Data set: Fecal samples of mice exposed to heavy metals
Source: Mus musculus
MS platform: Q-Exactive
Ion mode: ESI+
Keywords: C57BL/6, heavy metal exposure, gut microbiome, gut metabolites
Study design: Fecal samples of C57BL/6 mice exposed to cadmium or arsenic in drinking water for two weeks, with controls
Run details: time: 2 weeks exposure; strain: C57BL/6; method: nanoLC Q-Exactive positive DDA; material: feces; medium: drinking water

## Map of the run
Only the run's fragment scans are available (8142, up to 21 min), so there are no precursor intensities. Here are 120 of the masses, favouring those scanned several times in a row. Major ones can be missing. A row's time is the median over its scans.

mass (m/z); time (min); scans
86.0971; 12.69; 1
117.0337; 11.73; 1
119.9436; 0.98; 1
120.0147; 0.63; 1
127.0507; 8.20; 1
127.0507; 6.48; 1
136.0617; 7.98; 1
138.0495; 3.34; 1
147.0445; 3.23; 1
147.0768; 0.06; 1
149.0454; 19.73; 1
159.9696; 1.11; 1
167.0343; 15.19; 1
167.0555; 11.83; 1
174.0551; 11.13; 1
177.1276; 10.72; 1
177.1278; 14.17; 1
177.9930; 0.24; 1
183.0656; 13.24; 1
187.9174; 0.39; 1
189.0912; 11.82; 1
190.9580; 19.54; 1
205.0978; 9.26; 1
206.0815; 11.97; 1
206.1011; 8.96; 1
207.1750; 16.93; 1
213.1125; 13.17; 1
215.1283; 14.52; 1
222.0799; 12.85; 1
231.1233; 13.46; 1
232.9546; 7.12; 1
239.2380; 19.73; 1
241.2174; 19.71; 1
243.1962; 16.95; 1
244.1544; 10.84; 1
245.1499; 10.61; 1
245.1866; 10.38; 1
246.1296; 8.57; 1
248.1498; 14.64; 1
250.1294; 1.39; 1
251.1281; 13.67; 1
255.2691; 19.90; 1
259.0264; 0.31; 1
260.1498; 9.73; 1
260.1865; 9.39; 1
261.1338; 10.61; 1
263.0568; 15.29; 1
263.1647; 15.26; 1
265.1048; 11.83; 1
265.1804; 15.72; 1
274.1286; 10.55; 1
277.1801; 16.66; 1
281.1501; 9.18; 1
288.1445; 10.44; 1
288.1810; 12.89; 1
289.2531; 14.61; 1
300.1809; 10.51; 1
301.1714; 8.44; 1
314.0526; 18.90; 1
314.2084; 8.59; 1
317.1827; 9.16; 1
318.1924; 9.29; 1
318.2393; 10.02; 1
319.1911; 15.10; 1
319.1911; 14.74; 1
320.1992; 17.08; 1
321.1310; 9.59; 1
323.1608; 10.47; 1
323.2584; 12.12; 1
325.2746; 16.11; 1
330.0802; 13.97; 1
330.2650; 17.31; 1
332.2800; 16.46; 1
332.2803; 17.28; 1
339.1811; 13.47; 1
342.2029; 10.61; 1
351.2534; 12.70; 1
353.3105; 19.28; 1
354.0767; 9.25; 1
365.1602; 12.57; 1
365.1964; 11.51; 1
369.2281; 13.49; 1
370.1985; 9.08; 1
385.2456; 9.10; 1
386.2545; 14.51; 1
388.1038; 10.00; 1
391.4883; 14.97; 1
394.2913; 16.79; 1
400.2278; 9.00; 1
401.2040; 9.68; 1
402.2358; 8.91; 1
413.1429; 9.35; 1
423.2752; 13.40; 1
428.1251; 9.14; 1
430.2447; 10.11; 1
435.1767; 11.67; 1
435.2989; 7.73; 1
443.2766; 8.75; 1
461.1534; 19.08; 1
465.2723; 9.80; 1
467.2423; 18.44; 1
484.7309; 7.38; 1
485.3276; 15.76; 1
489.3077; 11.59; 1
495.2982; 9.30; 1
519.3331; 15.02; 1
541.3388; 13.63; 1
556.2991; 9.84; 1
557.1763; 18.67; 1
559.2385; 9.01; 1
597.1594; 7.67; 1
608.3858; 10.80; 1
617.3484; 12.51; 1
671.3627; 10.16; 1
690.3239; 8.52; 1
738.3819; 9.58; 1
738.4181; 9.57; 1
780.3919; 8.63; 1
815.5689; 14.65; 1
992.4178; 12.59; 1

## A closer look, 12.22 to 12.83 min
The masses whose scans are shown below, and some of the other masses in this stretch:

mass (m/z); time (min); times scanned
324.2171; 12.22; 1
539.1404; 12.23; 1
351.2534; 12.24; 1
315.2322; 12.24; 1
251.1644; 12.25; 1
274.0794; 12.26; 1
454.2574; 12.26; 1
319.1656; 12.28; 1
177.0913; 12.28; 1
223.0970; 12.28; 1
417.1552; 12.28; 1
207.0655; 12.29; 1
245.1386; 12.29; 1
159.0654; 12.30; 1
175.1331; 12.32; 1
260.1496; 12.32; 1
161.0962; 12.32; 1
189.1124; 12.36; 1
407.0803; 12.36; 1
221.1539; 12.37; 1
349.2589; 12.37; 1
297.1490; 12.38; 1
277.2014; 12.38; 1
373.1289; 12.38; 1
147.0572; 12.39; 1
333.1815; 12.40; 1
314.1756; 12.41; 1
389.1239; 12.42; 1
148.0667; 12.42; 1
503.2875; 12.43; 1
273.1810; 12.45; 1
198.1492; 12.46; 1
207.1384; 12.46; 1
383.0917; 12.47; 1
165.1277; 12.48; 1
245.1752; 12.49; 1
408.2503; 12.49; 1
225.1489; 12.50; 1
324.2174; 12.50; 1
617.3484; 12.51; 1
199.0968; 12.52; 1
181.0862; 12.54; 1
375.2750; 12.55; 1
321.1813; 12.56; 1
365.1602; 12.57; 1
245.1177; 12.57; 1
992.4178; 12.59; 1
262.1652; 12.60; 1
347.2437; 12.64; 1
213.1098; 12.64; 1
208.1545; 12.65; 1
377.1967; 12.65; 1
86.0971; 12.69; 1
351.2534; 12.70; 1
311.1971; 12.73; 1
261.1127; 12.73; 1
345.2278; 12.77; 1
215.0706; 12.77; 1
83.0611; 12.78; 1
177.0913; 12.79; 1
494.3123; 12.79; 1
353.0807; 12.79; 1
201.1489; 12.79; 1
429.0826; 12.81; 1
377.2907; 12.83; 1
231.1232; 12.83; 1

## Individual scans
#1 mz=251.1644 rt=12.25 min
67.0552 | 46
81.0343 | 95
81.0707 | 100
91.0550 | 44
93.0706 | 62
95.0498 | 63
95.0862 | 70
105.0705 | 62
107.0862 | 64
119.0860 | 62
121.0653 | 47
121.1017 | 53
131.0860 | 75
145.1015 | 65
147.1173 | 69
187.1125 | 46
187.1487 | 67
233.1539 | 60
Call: Ion formula C15H23O3+; adduct and structure open. (p = 1.00).
Peak assignments: m/z 67.0552 C5H7+ | m/z 81.0343 C5H5O+ | m/z 81.0707 C6H9+ | m/z 91.0550 C7H7+ | m/z 93.0706 C7H9+ | m/z 95.0498 C6H7O+ | m/z 95.0862 C7H11+ | m/z 105.0705 C8H9+ | m/z 107.0862 C8H11+ | m/z 119.0860 C9H11+ | m/z 121.0653 C8H9O+ | m/z 121.1017 C9H13+ | m/z 131.0860 C10H11+ | m/z 145.1015 C11H13+ | m/z 147.1173 C11H15+ | m/z 187.1125 C13H15O+ | m/z 187.1487 C14H19+ (loss of CH2O2 + H2O) | m/z 233.1539 C15H21O2+ (loss of H2O)

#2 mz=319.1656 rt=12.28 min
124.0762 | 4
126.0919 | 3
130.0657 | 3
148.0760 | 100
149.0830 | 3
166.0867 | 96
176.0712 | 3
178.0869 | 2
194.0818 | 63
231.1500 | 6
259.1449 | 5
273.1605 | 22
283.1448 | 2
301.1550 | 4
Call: Ion C17H23N2O4+, likely [M+H]+ of C17H22N2O4; structure open. (p = 0.95).
Peak assignments: m/z 148.0760 C9H10NO+ | m/z 166.0867 C9H12NO2+ | m/z 194.0818 C10H12NO3+ | m/z 231.1500 C14H19N2O+ (loss of C3H4O3) | m/z 259.1449 C15H19N2O2+ (loss of C2H4O2) | m/z 273.1605 C16H21N2O2+ (loss of CH2O2) | m/z 301.1550 C17H21N2O3+ (loss of H2O)

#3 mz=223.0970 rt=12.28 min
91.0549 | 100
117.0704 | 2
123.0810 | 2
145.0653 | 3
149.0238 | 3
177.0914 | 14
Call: Ion C12H15O4+, likely [M+H]+ of C12H14O4; structure open. (p = 0.96).
Peak assignments: m/z 91.0549 C7H7+ | m/z 177.0914 C11H13O2+ (loss of CH2O2)

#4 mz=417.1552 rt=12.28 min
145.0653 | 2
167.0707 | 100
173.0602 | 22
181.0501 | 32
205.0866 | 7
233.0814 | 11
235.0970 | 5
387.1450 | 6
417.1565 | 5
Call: Ion formula C22H25O8+; adduct and structure open. (p = 0.99). Likely class: Furanoid lignans.
Structure candidates for C22H26O9 [M+H-H2O]+, most likely first: Ciwujiatone, COc1cc(C(=O)C2COC(c3cc(OC)c(O)c(OC)c3)C2CO)cc(OC)c1O 34% | something else 66%
Peak assignments: m/z 167.0707 C9H11O3+ | m/z 173.0602 C11H9O2+ | m/z 181.0501 C9H9O4+ | m/z 205.0866 C12H13O3+ | m/z 233.0814 C13H13O4+ | m/z 235.0970 C13H15O4+ | m/z 387.1450 C21H23O7+ (loss of CH2O) | m/z 417.1565 precursor

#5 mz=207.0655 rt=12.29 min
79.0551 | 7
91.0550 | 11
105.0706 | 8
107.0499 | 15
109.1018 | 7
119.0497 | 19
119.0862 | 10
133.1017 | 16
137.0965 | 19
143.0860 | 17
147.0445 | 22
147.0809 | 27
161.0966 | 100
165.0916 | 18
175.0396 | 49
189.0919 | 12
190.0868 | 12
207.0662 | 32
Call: Ion formula C11H11O4+; adduct and structure open.

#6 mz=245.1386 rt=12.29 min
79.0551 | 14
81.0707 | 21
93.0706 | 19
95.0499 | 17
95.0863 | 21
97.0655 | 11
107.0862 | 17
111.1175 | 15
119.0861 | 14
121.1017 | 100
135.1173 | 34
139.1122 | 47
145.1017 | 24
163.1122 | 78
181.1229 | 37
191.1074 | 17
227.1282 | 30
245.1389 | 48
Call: Ion C12H21O5+, likely [M+H]+ of C12H20O5; structure open. (p = 0.93).
Structure candidates for C12H20O5 [M+H]+, most likely first: Pandangolide 1a, CC1CCCCCC(O)C(=O)C(O)CC(=O)O1 9% | 6-[5-(carboxymethyl)oxolan-2-yl]hexanoic acid, O=C(O)CCCCCC1CCC(CC(=O)O)O1 5% | O=C(O)CCCCCCCC1OC(=O)CC1O 3% | something else 83%
Peak assignments: m/z 79.0551 C6H7+ | m/z 81.0707 C6H9+ | m/z 93.0706 C7H9+ | m/z 95.0499 C6H7O+ | m/z 95.0863 C7H11+ | m/z 97.0655 C6H9O+ | m/z 107.0862 C8H11+ | m/z 111.1175 C8H15+ | m/z 119.0861 C9H11+ | m/z 121.1017 C9H13+ | m/z 135.1173 C10H15+ | m/z 139.1122 C9H15O+ | m/z 145.1017 C11H13+ | m/z 163.1122 C11H15O+ | m/z 181.1229 C11H17O2+ (loss of CH2O2 + H2O) | m/z 191.1074 C12H15O2+ (loss of 3 H2O) | m/z 227.1282 C12H19O4+ (loss of H2O) | m/z 245.1389 precursor

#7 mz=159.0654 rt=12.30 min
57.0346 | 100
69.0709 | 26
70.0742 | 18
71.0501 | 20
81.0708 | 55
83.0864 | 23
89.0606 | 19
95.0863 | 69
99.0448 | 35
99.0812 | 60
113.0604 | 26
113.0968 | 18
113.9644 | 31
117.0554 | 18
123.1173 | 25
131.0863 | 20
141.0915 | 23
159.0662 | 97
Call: Ion formula C7H11O4+; adduct and structure open. (p = 0.99).
Peak assignments: m/z 57.0346 C3H5O+ | m/z 69.0709 C5H9+ (loss of C2H2O4) | m/z 71.0501 C4H7O+ (loss of C3H4O3) | m/z 81.0708 C6H9+ (loss of CH2O4) | m/z 89.0606 C4H9O2+ (loss of C3H2O2) | m/z 99.0448 C5H7O2+ (loss of C2H4O2) | m/z 113.0604 C6H9O2+ (loss of CH2O2) | m/z 117.0554 C5H9O3+ (loss of C2H2O) | m/z 159.0662 precursor

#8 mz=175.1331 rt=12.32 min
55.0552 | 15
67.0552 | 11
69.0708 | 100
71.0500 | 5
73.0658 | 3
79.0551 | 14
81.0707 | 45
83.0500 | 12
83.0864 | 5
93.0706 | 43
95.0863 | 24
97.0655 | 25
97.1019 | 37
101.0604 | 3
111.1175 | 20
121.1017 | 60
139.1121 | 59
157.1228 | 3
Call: Ion C9H19O3+, likely [M+H]+ of C9H18O3; structure open. (p = 0.98).
Structure candidates for C9H18O3 [M+H]+, most likely first: 9-Hydroxynonanoic acid, O=C(O)CCCCCCCCO 11% | Nonanoic acid, 3-hydroxy-, (S)-, CCCCCCC(O)CC(=O)O 4% | something else 85%
Peak assignments: m/z 55.0552 C4H7+ | m/z 67.0552 C5H7+ | m/z 69.0708 C5H9+ | m/z 71.0500 C4H7O+ | m/z 79.0551 C6H7+ | m/z 81.0707 C6H9+ | m/z 83.0500 C5H7O+ | m/z 83.0864 C6H11+ (loss of C3H8O3) | m/z 93.0706 C7H9+ | m/z 95.0863 C7H11+ | m/z 97.0655 C6H9O+ | m/z 97.1019 C7H13+ (loss of C2H6O3) | m/z 111.1175 C8H15+ (loss of CH2O2 + H2O) | m/z 121.1017 C9H13+ (loss of 3 H2O) | m/z 139.1121 C9H15O+ (loss of 2 H2O)

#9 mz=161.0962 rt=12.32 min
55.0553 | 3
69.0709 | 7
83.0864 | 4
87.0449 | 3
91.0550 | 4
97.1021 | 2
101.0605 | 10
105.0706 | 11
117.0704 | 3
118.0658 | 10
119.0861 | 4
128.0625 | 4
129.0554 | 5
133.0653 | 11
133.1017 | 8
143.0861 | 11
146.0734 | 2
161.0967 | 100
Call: Best ion formula, uncertain: C11H13O+. (p = 0.81).
Peak assignments: m/z 55.0553 C4H7+ | m/z 69.0709 C5H9+ (loss of C6H4O) | m/z 91.0550 C7H7+ (loss of C4H6O) | m/z 105.0706 C8H9+ (loss of C3H4O) | m/z 117.0704 C9H9+ (loss of C2H4O) | m/z 119.0861 C9H11+ (loss of C2H2O) | m/z 128.0625 C10H8+• | m/z 133.0653 C9H9O+ (loss of C2H4) | m/z 133.1017 C10H13+ (loss of CO) | m/z 143.0861 C11H11+ (loss of H2O) | m/z 146.0734 C10H10O+• | m/z 161.0967 precursor

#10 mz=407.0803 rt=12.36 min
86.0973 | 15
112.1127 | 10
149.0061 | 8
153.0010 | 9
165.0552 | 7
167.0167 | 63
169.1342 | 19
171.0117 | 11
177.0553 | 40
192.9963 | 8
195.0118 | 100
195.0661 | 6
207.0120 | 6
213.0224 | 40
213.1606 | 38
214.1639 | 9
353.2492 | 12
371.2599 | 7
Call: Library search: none. Tentative formulas, best first: C11H23N2O10S2+, score 0.68. If C11H23N2O10S2+: assigned product ions: 213.1606 C11H21N2O2+, 213.0224 C9H9O4S+, 207.0120 C10H7O3S+, 195.0661 C10H11O4+, 195.0118 C9H7O3S+, 192.9963 C9H5O3S+, 177.0553 C10H9O3+, 171.0117 C7H7O3S+, 169.1342 C9H17N2O+, 167.0167 C8H7O2S+, 165.0552 C9H9O3+, 153.0010 C7H5O2S+, 149.0061 C8H5OS+, 112.1127 C7H14N+, 86.0973 C5H12N+.

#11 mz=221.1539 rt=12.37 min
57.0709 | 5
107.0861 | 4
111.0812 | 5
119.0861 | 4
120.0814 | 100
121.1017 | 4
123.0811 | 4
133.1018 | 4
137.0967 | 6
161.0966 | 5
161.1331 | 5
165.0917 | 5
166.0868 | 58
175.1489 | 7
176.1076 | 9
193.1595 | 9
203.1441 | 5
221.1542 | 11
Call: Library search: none. No confident formula. Small ions: 137.0967 C9H13O+, 111.0812 C7H11O+, 57.0709 C4H9+.

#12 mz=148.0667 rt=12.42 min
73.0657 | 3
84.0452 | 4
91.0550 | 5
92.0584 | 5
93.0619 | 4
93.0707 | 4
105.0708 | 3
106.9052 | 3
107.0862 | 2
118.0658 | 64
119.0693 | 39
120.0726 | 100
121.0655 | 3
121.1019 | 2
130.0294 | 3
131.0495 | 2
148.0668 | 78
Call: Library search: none. No confident formula. Mass differences fit CO to 120.0726.

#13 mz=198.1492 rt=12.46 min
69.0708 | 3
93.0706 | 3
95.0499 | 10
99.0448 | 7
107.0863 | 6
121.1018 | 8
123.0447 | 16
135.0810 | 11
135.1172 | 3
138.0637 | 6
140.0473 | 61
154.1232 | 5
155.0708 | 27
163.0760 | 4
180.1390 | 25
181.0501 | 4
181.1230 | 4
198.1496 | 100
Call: Ion formula C11H20NO2+; adduct and structure open.

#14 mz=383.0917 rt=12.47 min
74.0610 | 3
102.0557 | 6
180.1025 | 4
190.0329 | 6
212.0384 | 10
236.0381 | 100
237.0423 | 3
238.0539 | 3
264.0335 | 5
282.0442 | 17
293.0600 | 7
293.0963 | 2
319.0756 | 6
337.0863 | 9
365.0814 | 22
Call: Ion C16H19N2O7S+, likely [M+H]+ of C16H18N2O7S; structure open. (p = 0.81). Likely class: Carboxylic acids and derivatives.
Peak assignments: m/z 102.0557 C4H8NO2+ | m/z 180.1025 C10H14NO2+ | m/z 190.0329 C10H8NOS+ | m/z 212.0384 C9H10NO3S+ | m/z 236.0381 C11H10NO3S+ | m/z 264.0335 C12H10NO4S+ | m/z 282.0442 C12H12NO5S+ | m/z 293.0600 C13H13N2O4S+ (loss of C3H6O3) | m/z 319.0756 C15H15N2O4S+ (loss of CH2O2 + H2O) | m/z 337.0863 C15H17N2O5S+ (loss of CH2O2) | m/z 365.0814 C16H17N2O6S+ (loss of H2O)

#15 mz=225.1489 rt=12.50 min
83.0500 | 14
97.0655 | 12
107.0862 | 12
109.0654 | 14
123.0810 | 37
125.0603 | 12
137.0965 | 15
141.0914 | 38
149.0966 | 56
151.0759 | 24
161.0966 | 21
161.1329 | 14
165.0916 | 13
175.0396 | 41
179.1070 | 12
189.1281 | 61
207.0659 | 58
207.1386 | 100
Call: Ion C13H21O3+, likely [M+H]+ of C13H20O3; structure open. (p = 0.90).
Peak assignments: m/z 83.0500 C5H7O+ | m/z 97.0655 C6H9O+ | m/z 107.0862 C8H11+ | m/z 109.0654 C7H9O+ | m/z 123.0810 C8H11O+ | m/z 125.0603 C7H9O2+ | m/z 137.0965 C9H13O+ (loss of C4H8O2) | m/z 141.0914 C8H13O2+ (loss of C5H8O) | m/z 149.0966 C10H13O+ (loss of C3H8O2) | m/z 151.0759 C9H11O2+ (loss of C4H10O) | m/z 161.0966 C11H13O+ | m/z 161.1329 C12H17+ (loss of CH2O2 + H2O) | m/z 165.0916 C10H13O2+ (loss of C3H8O) | m/z 179.1070 C11H15O2+ (loss of C2H6O) | m/z 189.1281 C13H17O+ (loss of 2 H2O) | m/z 207.1386 C13H19O2+ (loss of H2O)

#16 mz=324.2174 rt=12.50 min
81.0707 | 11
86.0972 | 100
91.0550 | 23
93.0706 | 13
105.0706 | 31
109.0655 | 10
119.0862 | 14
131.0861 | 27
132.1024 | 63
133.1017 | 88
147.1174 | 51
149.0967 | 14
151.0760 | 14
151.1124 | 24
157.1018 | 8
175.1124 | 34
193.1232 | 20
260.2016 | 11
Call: Formula C18H29NO4, ion [M+H]+. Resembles JA-L-Ile (CCC=CCC1C(=O)CCC1CC(=O)NC(C(=O)O)C(C)CC) but not peak for peak; possibly an isomer. Compound class: Carboxylic acids and derivatives.
Peak assignments: m/z 81.0707 C6H9+ | m/z 86.0972 C5H12N+ | m/z 91.0550 C7H7+ | m/z 93.0706 C7H9+ | m/z 105.0706 C8H9+ | m/z 109.0655 C7H9O+ | m/z 119.0862 C9H11+ | m/z 131.0861 C10H11+ | m/z 132.1024 C6H14NO2+ | m/z 133.1017 C10H13+ | m/z 147.1174 C11H15+ | m/z 149.0967 C10H13O+ | m/z 151.1124 C10H15O+ | m/z 175.1124 C12H15O+ | m/z 193.1232 C12H17O2+ | m/z 260.2016 C17H26NO+ (loss of CH2O2 + H2O)

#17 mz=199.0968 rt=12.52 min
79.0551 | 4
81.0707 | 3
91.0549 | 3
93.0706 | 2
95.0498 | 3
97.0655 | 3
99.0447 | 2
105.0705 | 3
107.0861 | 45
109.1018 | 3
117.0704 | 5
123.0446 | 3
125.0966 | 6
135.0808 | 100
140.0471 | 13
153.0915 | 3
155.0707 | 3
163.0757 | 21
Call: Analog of 4-Hydroxyphenyllactic acid (CC(O)(C(=O)O)c1ccc(O)cc1); mass difference +16.0313, +CH4. Ion C10H15O4+, neutral C10H14O4. The link is tentative.
Peak assignments: m/z 81.0707 C6H9+ | m/z 91.0549 C7H7+ | m/z 95.0498 C6H7O+ | m/z 107.0861 C8H11+ (loss of C2H4O4) | m/z 123.0446 C7H7O2+ (loss of C3H8O2) | m/z 135.0808 C9H11O+ (loss of CH2O2 + H2O) | m/z 153.0915 C9H13O2+ (loss of CH2O2) | m/z 163.0757 C10H11O2+ (loss of 2 H2O)

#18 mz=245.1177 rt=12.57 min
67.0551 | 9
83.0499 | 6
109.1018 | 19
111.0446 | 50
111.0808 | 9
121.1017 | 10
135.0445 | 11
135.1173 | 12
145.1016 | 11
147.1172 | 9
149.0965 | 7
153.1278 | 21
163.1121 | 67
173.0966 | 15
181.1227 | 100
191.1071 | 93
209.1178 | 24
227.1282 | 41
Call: Ion formula C15H17O3+; adduct and structure open. (p = 0.98).
Peak assignments: m/z 67.0551 C5H7+ | m/z 83.0499 C5H7O+ | m/z 109.1018 C8H13+ | m/z 111.0446 C6H7O2+ | m/z 111.0808 C7H11O+ | m/z 121.1017 C9H13+ | m/z 135.0445 C8H7O2+ | m/z 145.1016 C11H13+ | m/z 147.1172 C11H15+ (loss of C4H2O3) | m/z 149.0965 C10H13O+ (loss of C5H4O2) | m/z 163.1121 C11H15O+ (loss of C4H2O2) | m/z 173.0966 C12H13O+ (loss of C3H4O2) | m/z 191.1071 C12H15O2+ (loss of C3H2O)

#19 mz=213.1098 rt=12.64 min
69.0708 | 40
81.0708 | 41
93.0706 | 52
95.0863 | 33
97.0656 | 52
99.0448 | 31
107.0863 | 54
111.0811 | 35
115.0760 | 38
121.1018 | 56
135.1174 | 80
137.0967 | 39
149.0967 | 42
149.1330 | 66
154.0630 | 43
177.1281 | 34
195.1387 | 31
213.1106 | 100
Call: Ion C9H18NaO4+, likely [M+Na]+ of C9H18O4; structure open. (p = 0.91). Likely class: Glycerolipids. This ion alone may not settle the call.
Peak assignments: m/z 69.0708 C5H9+ | m/z 81.0708 C6H9+ | m/z 93.0706 C7H9+ | m/z 95.0863 C7H11+ | m/z 97.0656 C6H9O+ | m/z 99.0448 C5H7O2+ | m/z 107.0863 C8H11+ | m/z 111.0811 C7H11O+ | m/z 115.0760 C6H11O2+ (loss of C3H7NaO2) | m/z 121.1018 C9H13+ | m/z 137.0967 C9H13O+ | m/z 213.1106 precursor

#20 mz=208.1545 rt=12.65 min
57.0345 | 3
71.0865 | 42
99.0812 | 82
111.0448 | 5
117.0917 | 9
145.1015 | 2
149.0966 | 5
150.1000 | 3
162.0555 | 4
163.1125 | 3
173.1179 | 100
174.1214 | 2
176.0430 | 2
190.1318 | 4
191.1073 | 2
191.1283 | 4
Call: Elutes with scan 19, and the two masses fit one molecule, C9H18O4, as [M+Na]+ there and [M+NH4]+ here. [M+NH4]+ of C9H18O4; best candidate, uncertain: [(2R)-2,3-dihydroxypropyl] hexanoate, CCCCCC(=O)OCC(O)CO. (p = 0.53). Likely class: Glycerolipids.
Structure candidates for C9H18O4 [M+NH4]+, most likely first: [(2R)-2,3-dihydroxypropyl] hexanoate, CCCCCC(=O)OCC(O)CO 53% | something else 47%
Peak assignments: m/z 71.0865 C5H11+ | m/z 99.0812 C6H11O+ | m/z 111.0448 C6H7O2+ | m/z 117.0917 C6H13O2+ (loss of C3H9NO2) | m/z 173.1179 C9H17O3+ (loss of H2O + NH3) | m/z 191.1283 C9H19O4+ (loss of NH3)

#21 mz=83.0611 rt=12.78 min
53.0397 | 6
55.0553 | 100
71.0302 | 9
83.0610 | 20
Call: Ion C4H7N2+, likely [M+H]+ of C4H6N2; structure open.

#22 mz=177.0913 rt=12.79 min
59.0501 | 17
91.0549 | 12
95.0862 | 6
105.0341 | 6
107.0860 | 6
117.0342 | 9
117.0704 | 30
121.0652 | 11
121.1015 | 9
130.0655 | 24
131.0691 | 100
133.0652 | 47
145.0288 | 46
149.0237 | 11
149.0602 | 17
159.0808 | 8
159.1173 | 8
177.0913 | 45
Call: Ion formula C11H13O2+; adduct and structure open.

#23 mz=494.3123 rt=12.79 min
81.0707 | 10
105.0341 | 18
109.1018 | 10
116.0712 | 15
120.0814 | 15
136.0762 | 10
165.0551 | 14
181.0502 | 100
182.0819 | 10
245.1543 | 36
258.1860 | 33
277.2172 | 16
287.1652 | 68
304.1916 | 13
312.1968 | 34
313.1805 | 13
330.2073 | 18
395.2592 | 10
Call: Ion C27H44NO7+, likely [M+H]+ of C27H43NO7; structure open. (p = 0.84).
Peak assignments: m/z 81.0707 C6H9+ | m/z 105.0341 C7H5O+ | m/z 109.1018 C8H13+ | m/z 116.0712 C5H10NO2+ | m/z 120.0814 C8H10N+ | m/z 136.0762 C8H10NO+ | m/z 165.0551 C9H9O3+ | m/z 181.0502 C9H9O4+ | m/z 182.0819 C9H12NO3+ | m/z 245.1543 C16H21O2+ | m/z 258.1860 C17H24NO+ | m/z 277.2172 C18H29O2+ | m/z 287.1652 C18H23O3+ | m/z 304.1916 C18H26NO3+ | m/z 330.2073 C20H28NO3+ | m/z 395.2592 C26H35O3+

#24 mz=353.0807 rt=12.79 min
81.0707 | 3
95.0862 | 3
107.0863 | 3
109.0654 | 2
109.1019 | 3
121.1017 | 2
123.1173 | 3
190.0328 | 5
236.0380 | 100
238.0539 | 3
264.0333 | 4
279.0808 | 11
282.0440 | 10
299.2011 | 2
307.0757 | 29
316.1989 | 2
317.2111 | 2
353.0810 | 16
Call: Ion C15H17N2O6S+, likely [M+H]+ of C15H16N2O6S; structure open. (p = 0.81).
Peak assignments: m/z 190.0328 C10H8NOS+ | m/z 236.0380 C11H10NO3S+ | m/z 279.0808 C13H15N2O3S+ (loss of C2H2O3) | m/z 282.0440 C12H12NO5S+ (loss of C3H5NO) | m/z 307.0757 C14H15N2O4S+ (loss of CH2O2) | m/z 353.0810 precursor

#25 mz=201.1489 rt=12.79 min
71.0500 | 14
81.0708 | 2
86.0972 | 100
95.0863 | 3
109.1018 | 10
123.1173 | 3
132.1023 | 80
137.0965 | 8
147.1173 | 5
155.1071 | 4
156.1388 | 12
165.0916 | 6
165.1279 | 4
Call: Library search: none. No confident formula. Small ions: 109.1018 C8H13+, 71.0500 C4H7O+.

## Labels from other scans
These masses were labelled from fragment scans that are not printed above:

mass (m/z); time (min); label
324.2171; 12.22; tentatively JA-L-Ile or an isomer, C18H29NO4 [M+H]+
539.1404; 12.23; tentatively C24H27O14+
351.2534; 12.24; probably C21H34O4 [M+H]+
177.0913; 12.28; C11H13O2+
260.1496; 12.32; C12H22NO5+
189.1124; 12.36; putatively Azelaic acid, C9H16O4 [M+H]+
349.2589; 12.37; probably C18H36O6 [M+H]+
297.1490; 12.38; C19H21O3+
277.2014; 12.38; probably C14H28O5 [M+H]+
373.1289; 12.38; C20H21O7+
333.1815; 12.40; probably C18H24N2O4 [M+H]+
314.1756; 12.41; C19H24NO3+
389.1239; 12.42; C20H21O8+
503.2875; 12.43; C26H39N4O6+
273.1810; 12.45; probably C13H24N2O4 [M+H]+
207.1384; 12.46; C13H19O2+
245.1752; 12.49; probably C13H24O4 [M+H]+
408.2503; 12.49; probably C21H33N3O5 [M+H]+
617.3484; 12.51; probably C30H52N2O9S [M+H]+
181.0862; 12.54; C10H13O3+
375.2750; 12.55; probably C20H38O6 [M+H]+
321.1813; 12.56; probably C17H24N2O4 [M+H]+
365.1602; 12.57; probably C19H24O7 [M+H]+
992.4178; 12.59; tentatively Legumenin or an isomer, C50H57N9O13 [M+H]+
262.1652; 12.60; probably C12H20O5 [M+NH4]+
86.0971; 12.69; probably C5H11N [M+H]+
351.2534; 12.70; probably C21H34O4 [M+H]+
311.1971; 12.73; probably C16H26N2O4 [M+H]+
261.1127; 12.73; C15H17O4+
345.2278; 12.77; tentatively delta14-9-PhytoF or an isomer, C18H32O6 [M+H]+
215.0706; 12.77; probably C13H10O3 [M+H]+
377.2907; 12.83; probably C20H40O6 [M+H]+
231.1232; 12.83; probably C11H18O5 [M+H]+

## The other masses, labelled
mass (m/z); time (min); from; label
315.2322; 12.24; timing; probably [M+H-2H2O]+ of the molecule that gives 351.2534 (C21H34O4)
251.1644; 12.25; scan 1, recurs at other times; C15H23O3+ (perhaps background, or a peak's tail)
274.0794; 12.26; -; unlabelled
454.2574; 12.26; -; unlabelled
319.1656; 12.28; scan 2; probably C17H22N2O4 [M+H]+
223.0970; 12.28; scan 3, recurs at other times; probably C12H14O4 [M+H]+ (perhaps background, or a peak's tail)
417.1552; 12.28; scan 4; C22H25O8+
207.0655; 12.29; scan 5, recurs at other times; probably C11H11O4+ (perhaps background, or a peak's tail)
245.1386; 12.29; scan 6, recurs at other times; probably C12H20O5 [M+H]+ (perhaps background, or a peak's tail)
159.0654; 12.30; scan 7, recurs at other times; C7H11O4+ (perhaps background, or a peak's tail)
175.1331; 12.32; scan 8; probably C9H18O3 [M+H]+
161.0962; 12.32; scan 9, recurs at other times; tentatively C11H13O+ (perhaps background, or a peak's tail)
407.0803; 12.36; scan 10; unlabelled
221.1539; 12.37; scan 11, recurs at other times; unlabelled (perhaps background, or a peak's tail)
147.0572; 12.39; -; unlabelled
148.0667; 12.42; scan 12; unlabelled
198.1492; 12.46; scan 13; probably C11H20NO2+
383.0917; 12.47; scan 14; probably C16H18N2O7S [M+H]+
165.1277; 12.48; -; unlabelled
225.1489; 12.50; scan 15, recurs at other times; probably C13H20O3 [M+H]+ (perhaps background, or a peak's tail)
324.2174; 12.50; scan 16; tentatively JA-L-Ile or an isomer, C18H29NO4 [M+H]+
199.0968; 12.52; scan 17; C10H15O4+
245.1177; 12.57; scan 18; C15H17O3+
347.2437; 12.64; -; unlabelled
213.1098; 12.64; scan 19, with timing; probably [M+Na]+ of the molecule that gives 208.1545 (tentatively [(2R)-2,3-dihydroxypropyl] hexanoate)
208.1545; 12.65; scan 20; tentatively [(2R)-2,3-dihydroxypropyl] hexanoate, C9H18O4 [M+NH4]+
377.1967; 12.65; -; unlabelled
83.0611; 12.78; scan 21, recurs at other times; probably C4H6N2 [M+H]+ (perhaps background, or a peak's tail)
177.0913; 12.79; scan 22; probably C11H13O2+
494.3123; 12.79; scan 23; probably C27H43NO7 [M+H]+
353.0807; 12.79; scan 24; probably C15H16N2O6S [M+H]+
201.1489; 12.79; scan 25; unlabelled
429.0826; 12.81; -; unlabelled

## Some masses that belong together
- At 12.24 min, 2 masses probably come from one molecule, C21H34O4: 351.2534 [M+H]+ and 315.2322 [M+H-2H2O]+.
- At 12.65 min, 2 masses probably come from one molecule, tentatively [(2R)-2,3-dihydroxypropyl] hexanoate (C9H18O4): 208.1545 [M+NH4]+ and 213.1098 [M+Na]+.